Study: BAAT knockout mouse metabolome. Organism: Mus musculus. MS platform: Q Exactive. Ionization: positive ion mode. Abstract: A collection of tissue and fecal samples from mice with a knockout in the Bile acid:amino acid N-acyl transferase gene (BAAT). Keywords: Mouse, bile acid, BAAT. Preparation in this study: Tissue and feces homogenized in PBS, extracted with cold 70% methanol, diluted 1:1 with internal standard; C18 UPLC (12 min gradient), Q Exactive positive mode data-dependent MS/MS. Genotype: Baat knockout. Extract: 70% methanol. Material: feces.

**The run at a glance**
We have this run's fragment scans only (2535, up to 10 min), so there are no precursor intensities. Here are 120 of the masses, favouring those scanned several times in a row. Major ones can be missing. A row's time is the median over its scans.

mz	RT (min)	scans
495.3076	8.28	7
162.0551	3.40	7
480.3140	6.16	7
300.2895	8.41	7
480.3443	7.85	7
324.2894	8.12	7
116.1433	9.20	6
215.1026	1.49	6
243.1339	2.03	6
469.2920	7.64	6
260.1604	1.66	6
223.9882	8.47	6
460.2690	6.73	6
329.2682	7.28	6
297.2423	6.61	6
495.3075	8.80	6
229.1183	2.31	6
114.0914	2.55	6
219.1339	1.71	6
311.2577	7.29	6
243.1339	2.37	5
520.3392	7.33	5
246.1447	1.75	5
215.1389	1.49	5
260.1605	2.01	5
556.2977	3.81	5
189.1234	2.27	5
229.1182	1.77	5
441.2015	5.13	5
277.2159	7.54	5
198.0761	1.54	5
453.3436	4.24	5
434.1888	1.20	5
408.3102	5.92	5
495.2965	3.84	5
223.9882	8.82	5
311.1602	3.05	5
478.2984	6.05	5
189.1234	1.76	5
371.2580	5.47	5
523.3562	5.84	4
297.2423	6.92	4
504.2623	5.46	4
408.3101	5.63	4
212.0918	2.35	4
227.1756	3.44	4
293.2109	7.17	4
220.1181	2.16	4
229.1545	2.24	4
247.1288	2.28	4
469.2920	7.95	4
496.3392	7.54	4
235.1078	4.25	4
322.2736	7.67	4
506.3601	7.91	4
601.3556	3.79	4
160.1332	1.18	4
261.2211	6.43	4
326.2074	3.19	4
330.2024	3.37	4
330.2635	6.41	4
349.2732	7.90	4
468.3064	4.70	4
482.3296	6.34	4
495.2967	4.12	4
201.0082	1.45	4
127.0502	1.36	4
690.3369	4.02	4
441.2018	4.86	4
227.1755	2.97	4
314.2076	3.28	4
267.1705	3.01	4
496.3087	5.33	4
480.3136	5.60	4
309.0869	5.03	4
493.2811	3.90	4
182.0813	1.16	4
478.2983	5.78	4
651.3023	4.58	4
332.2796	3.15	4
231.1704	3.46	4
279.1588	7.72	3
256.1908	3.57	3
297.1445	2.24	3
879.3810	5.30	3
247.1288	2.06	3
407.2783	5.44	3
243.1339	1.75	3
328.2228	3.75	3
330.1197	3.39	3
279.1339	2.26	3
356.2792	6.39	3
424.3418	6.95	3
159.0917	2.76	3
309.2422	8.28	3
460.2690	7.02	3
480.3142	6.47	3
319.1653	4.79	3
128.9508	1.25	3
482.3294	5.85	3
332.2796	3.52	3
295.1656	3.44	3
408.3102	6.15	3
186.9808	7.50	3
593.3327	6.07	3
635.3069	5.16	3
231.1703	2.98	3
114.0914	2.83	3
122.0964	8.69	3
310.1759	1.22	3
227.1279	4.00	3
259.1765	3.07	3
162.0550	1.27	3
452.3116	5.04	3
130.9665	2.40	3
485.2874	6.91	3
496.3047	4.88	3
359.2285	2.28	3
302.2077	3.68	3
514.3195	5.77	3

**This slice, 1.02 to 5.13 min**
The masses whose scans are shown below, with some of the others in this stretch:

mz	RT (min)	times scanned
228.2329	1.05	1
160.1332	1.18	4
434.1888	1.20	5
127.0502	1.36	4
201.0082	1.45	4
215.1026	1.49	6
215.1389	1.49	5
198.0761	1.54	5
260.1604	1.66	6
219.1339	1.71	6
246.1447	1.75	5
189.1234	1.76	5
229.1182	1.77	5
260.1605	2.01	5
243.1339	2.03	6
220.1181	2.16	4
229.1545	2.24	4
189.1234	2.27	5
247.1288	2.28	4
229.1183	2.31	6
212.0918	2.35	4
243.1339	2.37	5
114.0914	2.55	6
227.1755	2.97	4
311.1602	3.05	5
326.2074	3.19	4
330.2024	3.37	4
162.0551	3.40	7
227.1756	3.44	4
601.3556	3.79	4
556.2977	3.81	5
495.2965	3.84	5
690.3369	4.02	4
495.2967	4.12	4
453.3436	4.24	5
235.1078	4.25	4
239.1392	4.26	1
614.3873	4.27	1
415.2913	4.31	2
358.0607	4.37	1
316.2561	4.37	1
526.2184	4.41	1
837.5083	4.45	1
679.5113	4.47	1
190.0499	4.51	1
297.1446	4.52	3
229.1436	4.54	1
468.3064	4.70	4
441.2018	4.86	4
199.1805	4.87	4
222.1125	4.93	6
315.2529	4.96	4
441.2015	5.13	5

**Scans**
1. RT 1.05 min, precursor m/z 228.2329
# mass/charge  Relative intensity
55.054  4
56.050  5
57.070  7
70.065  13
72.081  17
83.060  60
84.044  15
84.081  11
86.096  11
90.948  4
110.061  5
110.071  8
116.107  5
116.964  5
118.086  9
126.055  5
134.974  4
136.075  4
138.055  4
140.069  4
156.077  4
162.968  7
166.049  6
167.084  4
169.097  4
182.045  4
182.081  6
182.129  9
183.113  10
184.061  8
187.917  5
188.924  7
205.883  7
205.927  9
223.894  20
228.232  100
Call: Low-mass fragments fit 116.107 C6H14NO+, 86.096 C5H12N+, 84.081 C5H10N+, 72.081 C4H10N+, 70.065 C4H8N+, 57.070 C4H9+, 56.050 C3H6N+, 55.054 C4H7+. Often a marker: 86.096 (leucine or isoleucine immonium), 84.081 (lysine or pipecolate immonium), 70.065 (proline immonium); isomers are possible. No formula scored well. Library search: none.

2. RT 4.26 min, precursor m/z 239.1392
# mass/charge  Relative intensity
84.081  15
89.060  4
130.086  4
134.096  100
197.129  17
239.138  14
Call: Ion C12H19N2O3+, likely [M+H]+ of C12H18N2O3; structure open. Class: Carboxylic acids and derivatives.
Chance of each structure for C12H18N2O3 [M+H]+:
CC(=O)NC(CCCCn1cccc1)C(=O)O (in silico), p=0.20
none of these, p=0.80
Peak assignments:
m/z 239.138 C12H19N2O3+ precursor
m/z 197.129 C10H17N2O2+ (loss of C2H2O)
m/z 134.096 C9H12N+ (loss of C3H7NO3)
m/z 84.081 C5H10N+ (loss of C7H9NO3)

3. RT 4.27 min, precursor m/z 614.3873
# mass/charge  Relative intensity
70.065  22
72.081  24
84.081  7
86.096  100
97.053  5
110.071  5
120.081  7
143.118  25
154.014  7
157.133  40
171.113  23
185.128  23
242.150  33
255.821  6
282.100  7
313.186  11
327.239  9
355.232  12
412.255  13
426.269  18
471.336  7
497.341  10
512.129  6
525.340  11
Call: Ion C28H52N7O8+, likely [M+H]+ of C28H51N7O8; structure open. Class: Polypeptides.
Peak assignments:
m/z 412.255 C19H34N5O5+
m/z 355.232 C16H35O8+
m/z 327.239 C16H31N4O3+
m/z 242.150 C11H20N3O3+
m/z 185.128 C9H17N2O2+
m/z 171.113 C8H15N2O2+
m/z 157.133 C8H17N2O+
m/z 154.014 C6H4NO4+
m/z 143.118 C7H15N2O+
m/z 120.081 C8H10N+
m/z 110.071 C5H8N3+
m/z 86.096 C5H12N+
m/z 84.081 C5H10N+
m/z 72.081 C4H10N+
m/z 70.065 C4H8N+

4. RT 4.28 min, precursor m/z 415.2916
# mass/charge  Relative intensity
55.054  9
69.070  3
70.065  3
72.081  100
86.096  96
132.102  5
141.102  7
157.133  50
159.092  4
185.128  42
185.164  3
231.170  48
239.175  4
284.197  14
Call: Ion C20H39N4O5+, likely [M+H]+ of C20H38N4O5; structure open. Class: Polypeptides.
Chance of each structure for C20H38N4O5 [M+H]+:
CCC(C)C(NC(=O)C(NC(=O)C(NC(=O)C(C)N)C(C)CC)C(C)C)C(=O)O (in silico), p=0.07
CCC(C)C(NC(=O)C(C)N)C(=O)NC(C(=O)NC(CC(C)C)C(=O)O)C(C)C (in silico), p=0.03
none of these, p=0.90
Peak assignments:
m/z 284.197 C14H26N3O3+ (loss of C6H13NO2)
m/z 231.170 C11H23N2O3+ (loss of C9H16N2O2)
m/z 185.128 C9H17N2O2+
m/z 159.092 C10H11N2+
m/z 157.133 C8H17N2O+
m/z 141.102 C7H13N2O+
m/z 132.102 C6H14NO2+
m/z 86.096 C5H12N+
m/z 72.081 C4H10N+
m/z 55.054 C4H7+

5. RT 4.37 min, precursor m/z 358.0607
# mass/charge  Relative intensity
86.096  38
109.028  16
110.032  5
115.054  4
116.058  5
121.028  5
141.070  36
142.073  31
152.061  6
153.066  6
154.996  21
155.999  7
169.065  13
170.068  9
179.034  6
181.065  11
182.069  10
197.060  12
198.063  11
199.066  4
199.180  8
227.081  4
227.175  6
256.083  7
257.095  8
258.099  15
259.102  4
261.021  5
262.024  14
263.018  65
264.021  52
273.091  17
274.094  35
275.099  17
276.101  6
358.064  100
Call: Reads as metal adduct ion.

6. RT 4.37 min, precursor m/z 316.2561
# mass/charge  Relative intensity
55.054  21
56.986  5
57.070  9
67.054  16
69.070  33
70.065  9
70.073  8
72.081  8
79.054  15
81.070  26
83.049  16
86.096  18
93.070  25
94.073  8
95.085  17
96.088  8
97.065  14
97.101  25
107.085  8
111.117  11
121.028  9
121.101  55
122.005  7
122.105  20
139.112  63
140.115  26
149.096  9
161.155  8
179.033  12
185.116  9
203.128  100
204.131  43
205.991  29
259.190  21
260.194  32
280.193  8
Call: Neutral losses: C4H8 to 260.194. Low-mass fragments fit 111.117 C8H15+, 107.085 C8H11+, 97.101 C7H13+, 97.065 C6H9O+, 95.085 C7H11+, 93.070 C7H9+, 86.096 C5H12N+, 83.049 C5H7O+, 81.070 C6H9+, 79.054 C6H7+, 72.081 C4H10N+, 70.065 C4H8N+, 69.070 C5H9+, 67.054 C5H7+, 57.070 C4H9+, 55.054 C4H7+. Often a marker: 86.096 (leucine or isoleucine immonium); isomers are possible. No formula scored well. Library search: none.

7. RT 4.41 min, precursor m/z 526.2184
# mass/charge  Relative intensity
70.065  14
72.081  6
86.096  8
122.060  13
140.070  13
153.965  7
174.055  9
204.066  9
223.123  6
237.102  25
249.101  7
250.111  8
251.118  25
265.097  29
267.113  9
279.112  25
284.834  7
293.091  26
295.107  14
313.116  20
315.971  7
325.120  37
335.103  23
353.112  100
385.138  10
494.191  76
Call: Neutral losses: CH4O to 494.191. Low-mass fragments fit 140.070 C7H10NO2+, 122.060 C7H8NO+, 86.096 C5H12N+, 72.081 C4H10N+, 70.065 C4H8N+. Formula candidates: C27H32N3O8+ 0.40. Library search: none.

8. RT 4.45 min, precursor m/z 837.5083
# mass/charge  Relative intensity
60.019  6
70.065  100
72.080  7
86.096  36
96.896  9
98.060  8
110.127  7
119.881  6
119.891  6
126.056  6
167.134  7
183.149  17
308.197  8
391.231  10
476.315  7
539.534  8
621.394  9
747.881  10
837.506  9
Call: Low-mass fragments fit 98.060 C5H8NO+, 86.096 C5H12N+, 72.080 C4H10N+, 70.065 C4H8N+. Often a marker: 86.096 (leucine or isoleucine immonium), 70.065 (proline immonium); isomers are possible. No formula scored well. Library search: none.

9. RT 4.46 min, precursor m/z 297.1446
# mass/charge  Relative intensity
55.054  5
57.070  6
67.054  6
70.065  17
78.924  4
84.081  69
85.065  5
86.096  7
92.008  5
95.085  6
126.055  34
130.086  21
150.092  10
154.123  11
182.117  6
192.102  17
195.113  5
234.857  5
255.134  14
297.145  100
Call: Best ion formula, uncertain: C14H21N2O5+.
Peak assignments:
m/z 297.145 C14H21N2O5+ precursor
m/z 255.134 C12H19N2O4+ (loss of C2H2O)
m/z 195.113 C10H15N2O2+ (loss of C4H6O3)
m/z 192.102 C11H14NO2+ (loss of C3H7NO3)
m/z 182.117 C10H16NO2+ (loss of C4H5NO3)
m/z 154.123 C9H16NO+ (loss of C5H5NO4)
m/z 150.092 C9H12NO+ (loss of C5H9NO4)
m/z 130.086 C6H12NO2+ (loss of C8H9NO3)
m/z 126.055 C6H8NO2+ (loss of C8H13NO3)
m/z 95.085 C7H11+
m/z 86.096 C5H12N+
m/z 85.065 C5H9O+
m/z 84.081 C5H10N+
m/z 70.065 C4H8N+
m/z 67.054 C5H7+
m/z 57.070 C4H9+
m/z 55.054 C4H7+

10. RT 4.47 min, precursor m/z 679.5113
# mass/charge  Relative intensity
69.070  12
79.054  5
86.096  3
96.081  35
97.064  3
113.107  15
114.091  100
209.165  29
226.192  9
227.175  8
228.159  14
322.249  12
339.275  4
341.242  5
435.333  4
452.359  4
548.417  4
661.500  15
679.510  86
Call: Likely O=C1CCCCCNC(=O)CCCCCNC(=O)CCCCCNC(=O)CCCCCNC(=O)CCCCCNC(=O)CCCCCN1 (C36H66N6O6, [M+H]+).
Chance of each structure for C36H66N6O6 [M+H]+:
O=C1CCCCCNC(=O)CCCCCNC(=O)CCCCCNC(=O)CCCCCNC(=O)CCCCCNC(=O)CCCCCN1, p=0.74
none of these, p=0.26
Peak assignments:
m/z 679.510 C36H67N6O6+ precursor
m/z 661.500 C36H65N6O5+ (loss of H2O)
m/z 435.333 C24H43N4O3+
m/z 322.249 C18H32N3O2+
m/z 228.159 C12H22NO3+
m/z 227.175 C12H23N2O2+
m/z 226.192 C12H24N3O+
m/z 209.165 C12H21N2O+
m/z 114.091 C6H12NO+
m/z 113.107 C6H13N2+
m/z 96.081 C6H10N+
m/z 79.054 C6H7+
m/z 69.070 C5H9+

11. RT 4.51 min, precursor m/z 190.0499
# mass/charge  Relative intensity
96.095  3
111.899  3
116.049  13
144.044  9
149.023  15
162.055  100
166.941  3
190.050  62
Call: Likely Kynurenic acid, O=C(O)c1cc(=O)c2ccccc2[nH]1 (C10H7NO3, [M+H]+). Class: Quinolines and derivatives.
Chance of each structure for C10H7NO3 [M+H]+:
Kynurenic acid, O=C(O)c1cc(=O)c2ccccc2[nH]1, p=0.77
8-hydroxy-2-quinolinecarboxylic acid, O=C(O)c1ccc2cccc(O)c2n1, p=0.05
none of these, p=0.18
Peak assignments:
m/z 190.050 C10H8NO3+ precursor
m/z 162.055 C9H8NO2+ (loss of CO)
m/z 149.023 C8H5O3+ (loss of C2H3N)
m/z 144.044 C9H6NO+ (loss of CH2O2)
m/z 116.049 C8H6N+ (loss of C2H2O3)

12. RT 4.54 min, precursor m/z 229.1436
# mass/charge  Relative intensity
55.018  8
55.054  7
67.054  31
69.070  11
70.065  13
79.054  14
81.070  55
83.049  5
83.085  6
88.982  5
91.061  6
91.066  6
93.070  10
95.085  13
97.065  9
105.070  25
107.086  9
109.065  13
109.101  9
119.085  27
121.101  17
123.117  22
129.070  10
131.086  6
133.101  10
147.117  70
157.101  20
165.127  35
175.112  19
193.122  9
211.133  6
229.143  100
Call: Neutral losses: 2 H2O to 193.122, 3 H2O to 175.112, CH2O2 + H2O to 165.127. Low-mass fragments fit 165.127 C11H17O+, 157.101 C12H13+, 123.117 C9H15+, 121.101 C9H13+, 109.101 C8H13+, 109.065 C7H9O+, 107.086 C8H11+, 97.065 C6H9O+, 95.085 C7H11+, 93.070 C7H9+, 83.085 C6H11+, 83.049 C5H7O+, 81.070 C6H9+, 79.054 C6H7+, 70.065 C4H8N+, 69.070 C5H9+, 67.054 C5H7+, 55.054 C4H7+, 55.018 C3H3O+. Often a marker: 70.065 (proline immonium); isomers are possible. No formula scored well. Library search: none.

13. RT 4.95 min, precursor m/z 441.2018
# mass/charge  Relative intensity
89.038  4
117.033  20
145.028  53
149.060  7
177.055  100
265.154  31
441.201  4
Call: C24H28N2O6, [M+H]+: Diferuloyl putrescine or an isomer (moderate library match). COc1cc(C=CC(=O)NCCCCNC(=O)C=Cc2ccc(O)c(OC)c2)ccc1O. Compound class: Benzenoids / Phenols.
Peak assignments:
m/z 441.201 C24H29N2O6+ precursor
m/z 265.154 C14H21N2O3+ (loss of C10H8O3)
m/z 177.055 C10H9O3+
m/z 149.060 C9H9O2+
m/z 145.028 C9H5O2+
m/z 117.033 C8H5O+

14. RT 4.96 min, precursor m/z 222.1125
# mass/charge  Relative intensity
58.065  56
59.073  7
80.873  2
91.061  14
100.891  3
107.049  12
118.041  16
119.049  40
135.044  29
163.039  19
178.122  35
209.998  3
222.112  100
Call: Ion formula C12H16NO3+; adduct and structure open.
Peak assignments:
m/z 222.112 C12H16NO3+ precursor
m/z 178.122 C11H16NO+ (loss of CO2)
m/z 163.039 C9H7O3+ (loss of C3H9N)
m/z 135.044 C8H7O2+ (loss of C4H9NO)
m/z 119.049 C8H7O+ (loss of C4H9NO2)
m/z 118.041 C8H6O+•
m/z 107.049 C7H7O+ (loss of C5H9NO2)
m/z 58.065 C3H8N+ (loss of C9H8O3)

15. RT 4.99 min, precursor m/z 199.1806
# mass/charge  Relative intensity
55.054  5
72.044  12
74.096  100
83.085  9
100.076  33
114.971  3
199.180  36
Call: Ion C11H23N2O+, likely [M+H]+ of C11H22N2O; structure open. Class: Organic carbonic acids and derivatives.
Chance of each structure for C11H22N2O [M+H]+:
3-cyclohexyl-1,1-diethylurea, CCN(CC)C(=O)NC1CCCCC1, p=0.20
none of these, p=0.80
Peak assignments:
m/z 199.180 C11H23N2O+ precursor
m/z 100.076 C5H10NO+ (loss of C6H13N)
m/z 83.085 C6H11+ (loss of C5H12N2O)
m/z 74.096 C4H12N+ (loss of C7H11NO)
m/z 72.044 C3H6NO+ (loss of C8H17N)
m/z 55.054 C4H7+ (loss of C7H16N2O)

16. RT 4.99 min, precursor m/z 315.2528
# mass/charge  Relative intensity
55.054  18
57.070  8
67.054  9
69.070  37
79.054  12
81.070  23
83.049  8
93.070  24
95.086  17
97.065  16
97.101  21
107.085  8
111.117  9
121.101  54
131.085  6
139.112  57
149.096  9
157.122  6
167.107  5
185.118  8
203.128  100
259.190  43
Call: Dibutyl sebacate, C18H34O4, [M+H]+, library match (level 2). SMILES C(CCCCCCC(=O)OCCCC)CC(=O)OCCCC No standard was run, so an isomer is possible.
Peak assignments:
m/z 259.190 C14H27O4+ from *OC(=O)CCCCCCCCC(=O)OCCCC
m/z 203.128 C10H19O4+ (loss of C8H16)
m/z 185.118 C10H17O3+ (loss of C8H18O)
m/z 167.107 C10H15O2+
m/z 157.122 C9H17O2+ from *CCCCC(=O)OCCCC
m/z 149.096 C10H13O+
m/z 139.112 C9H15O+ (loss of C9H20O3)
m/z 131.085 C10H11+
m/z 121.101 C9H13+
m/z 111.117 C8H15+
m/z 107.085 C8H11+
m/z 97.101 C7H13+
m/z 97.065 C6H9O+
m/z 95.086 C7H11+
m/z 93.070 C7H9+
m/z 83.049 C5H7O+
m/z 81.070 C6H9+
m/z 79.054 C6H7+
m/z 69.070 C5H9+
m/z 67.054 C5H7+
m/z 57.070 C4H9+ from *CCCC
m/z 55.054 C4H7+

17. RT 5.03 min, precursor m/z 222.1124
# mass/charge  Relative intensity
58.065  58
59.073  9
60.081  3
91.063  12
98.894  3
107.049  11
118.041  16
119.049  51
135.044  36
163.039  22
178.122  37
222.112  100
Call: Ion formula C12H16NO3+; adduct and structure open.
Peak assignments:
m/z 222.112 C12H16NO3+ precursor
m/z 178.122 C11H16NO+ (loss of CO2)
m/z 163.039 C9H7O3+ (loss of C3H9N)
m/z 135.044 C8H7O2+ (loss of C4H9NO)
m/z 119.049 C8H7O+ (loss of C4H9NO2)
m/z 118.041 C8H6O+•
m/z 107.049 C7H7O+ (loss of C5H9NO2)
m/z 60.081 C3H10N+ (loss of C9H6O3)
m/z 58.065 C3H8N+ (loss of C9H8O3)

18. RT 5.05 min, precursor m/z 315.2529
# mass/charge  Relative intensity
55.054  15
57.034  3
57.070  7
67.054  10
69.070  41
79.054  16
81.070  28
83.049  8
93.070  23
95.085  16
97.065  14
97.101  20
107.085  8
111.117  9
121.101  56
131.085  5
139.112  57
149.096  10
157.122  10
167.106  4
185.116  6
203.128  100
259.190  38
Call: [M+H]+ of Dibutyl sebacate (C18H34O4); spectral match. CCCCOC(=O)CCCCCCCCC(=O)OCCCC. Belongs to Lipids and lipid-like molecules / Fatty Acyls.
Peak assignments:
m/z 259.190 C14H27O4+ from *OC(=O)CCCCCCCCC(=O)OCCCC
m/z 203.128 C10H19O4+ (loss of C8H16)
m/z 185.116 C10H17O3+ (loss of C8H18O)
m/z 167.106 C10H15O2+
m/z 157.122 C9H17O2+ from *CCCCC(=O)OCCCC
m/z 149.096 C10H13O+
m/z 139.112 C9H15O+ (loss of C9H20O3)
m/z 131.085 C10H11+
m/z 121.101 C9H13+
m/z 111.117 C8H15+
m/z 107.085 C8H11+
m/z 97.101 C7H13+
m/z 97.065 C6H9O+
m/z 95.085 C7H11+
m/z 93.070 C7H9+
m/z 83.049 C5H7O+
m/z 81.070 C6H9+
m/z 79.054 C6H7+
m/z 69.070 C5H9+
m/z 67.054 C5H7+
m/z 57.070 C4H9+ from *CCCC
m/z 57.034 C3H5O+
m/z 55.054 C4H7+

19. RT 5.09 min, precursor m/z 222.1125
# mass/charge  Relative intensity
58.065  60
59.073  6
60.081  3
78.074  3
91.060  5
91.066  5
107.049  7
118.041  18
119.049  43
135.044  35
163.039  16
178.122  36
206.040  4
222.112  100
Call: Ion formula C12H16NO3+; adduct and structure open.
Peak assignments:
m/z 222.112 C12H16NO3+ precursor
m/z 178.122 C11H16NO+ (loss of CO2)
m/z 163.039 C9H7O3+ (loss of C3H9N)
m/z 135.044 C8H7O2+ (loss of C4H9NO)
m/z 119.049 C8H7O+ (loss of C4H9NO2)
m/z 118.041 C8H6O+•
m/z 107.049 C7H7O+ (loss of C5H9NO2)
m/z 60.081 C3H10N+ (loss of C9H6O3)
m/z 58.065 C3H8N+ (loss of C9H8O3)

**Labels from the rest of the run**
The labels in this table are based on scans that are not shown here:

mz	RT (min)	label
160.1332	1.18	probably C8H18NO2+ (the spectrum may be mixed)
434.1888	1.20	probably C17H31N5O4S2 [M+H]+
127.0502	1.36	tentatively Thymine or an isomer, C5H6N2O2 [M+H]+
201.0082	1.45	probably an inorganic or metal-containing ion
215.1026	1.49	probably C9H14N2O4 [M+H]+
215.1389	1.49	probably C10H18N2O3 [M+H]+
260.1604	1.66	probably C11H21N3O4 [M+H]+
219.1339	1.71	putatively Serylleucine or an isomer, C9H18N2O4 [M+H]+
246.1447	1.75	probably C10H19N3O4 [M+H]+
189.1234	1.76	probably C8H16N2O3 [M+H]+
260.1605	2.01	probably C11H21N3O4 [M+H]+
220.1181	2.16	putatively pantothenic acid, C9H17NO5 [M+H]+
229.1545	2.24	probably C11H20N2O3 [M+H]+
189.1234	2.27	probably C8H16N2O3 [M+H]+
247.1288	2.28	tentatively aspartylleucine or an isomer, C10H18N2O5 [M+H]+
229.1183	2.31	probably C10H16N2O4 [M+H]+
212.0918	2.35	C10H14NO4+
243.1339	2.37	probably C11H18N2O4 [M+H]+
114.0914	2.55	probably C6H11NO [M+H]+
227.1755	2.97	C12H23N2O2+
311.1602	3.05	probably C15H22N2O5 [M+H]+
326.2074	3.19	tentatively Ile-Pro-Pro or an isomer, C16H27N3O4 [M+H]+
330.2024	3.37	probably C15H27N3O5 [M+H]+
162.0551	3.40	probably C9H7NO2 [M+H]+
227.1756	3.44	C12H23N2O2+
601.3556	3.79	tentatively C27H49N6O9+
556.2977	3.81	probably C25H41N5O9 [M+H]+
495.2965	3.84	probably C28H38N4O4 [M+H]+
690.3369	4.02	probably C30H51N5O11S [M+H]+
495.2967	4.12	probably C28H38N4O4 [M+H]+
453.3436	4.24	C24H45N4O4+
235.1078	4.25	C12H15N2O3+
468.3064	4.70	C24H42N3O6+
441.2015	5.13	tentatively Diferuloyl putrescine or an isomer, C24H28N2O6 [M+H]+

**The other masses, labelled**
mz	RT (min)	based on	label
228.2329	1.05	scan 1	unassigned
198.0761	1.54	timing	probably [M+H-NH3]+ of the molecule that gives 215.1026 (C9H14N2O4)
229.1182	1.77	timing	probably [M+H-NH3]+ of the molecule that gives 246.1447 (C10H19N3O4)
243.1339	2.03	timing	probably [M+H-NH3]+ of the molecule that gives 260.1605 (C11H21N3O4)
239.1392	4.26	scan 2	probably C12H18N2O3 [M+H]+
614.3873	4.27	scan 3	probably C28H51N7O8 [M+H]+
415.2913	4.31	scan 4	probably C20H38N4O5 [M+H]+
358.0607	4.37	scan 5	probably a metal adduct ion
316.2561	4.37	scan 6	unassigned
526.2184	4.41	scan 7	unassigned
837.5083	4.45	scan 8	unassigned
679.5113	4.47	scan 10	likely O=C1CCCCCNC(=O)CCCCCNC(=O)CCCCCNC(=O)CCCCCNC(=O)CCCCCNC(=O)CCCCCN1, C36H66N6O6 [M+H]+, usually a lab contaminant
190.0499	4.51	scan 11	likely Kynurenic acid, C10H7NO3 [M+H]+
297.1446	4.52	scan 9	tentatively C14H21N2O5+
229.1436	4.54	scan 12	unassigned
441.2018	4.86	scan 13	tentatively Diferuloyl putrescine or an isomer, C24H28N2O6 [M+H]+
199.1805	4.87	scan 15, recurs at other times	probably C11H22N2O [M+H]+ (perhaps background, or a peak's tail)
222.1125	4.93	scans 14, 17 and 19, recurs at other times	C12H16NO3+ (perhaps background, or a peak's tail)
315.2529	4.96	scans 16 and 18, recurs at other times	putatively Dibutyl sebacate, C18H34O4 [M+H]+, usually a lab contaminant (perhaps background, or a peak's tail)

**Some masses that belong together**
- At 1.49 min, 2 masses probably come from one molecule, C9H14N2O4: 215.1026 [M+H]+ and 198.0761 [M+H-NH3]+.
- At 1.75 min, 2 masses probably come from one molecule, C10H19N3O4: 246.1447 [M+H]+ and 229.1182 [M+H-NH3]+.
- At 2.01 min, 2 masses probably come from one molecule, C11H21N3O4: 260.1605 [M+H]+ and 243.1339 [M+H-NH3]+.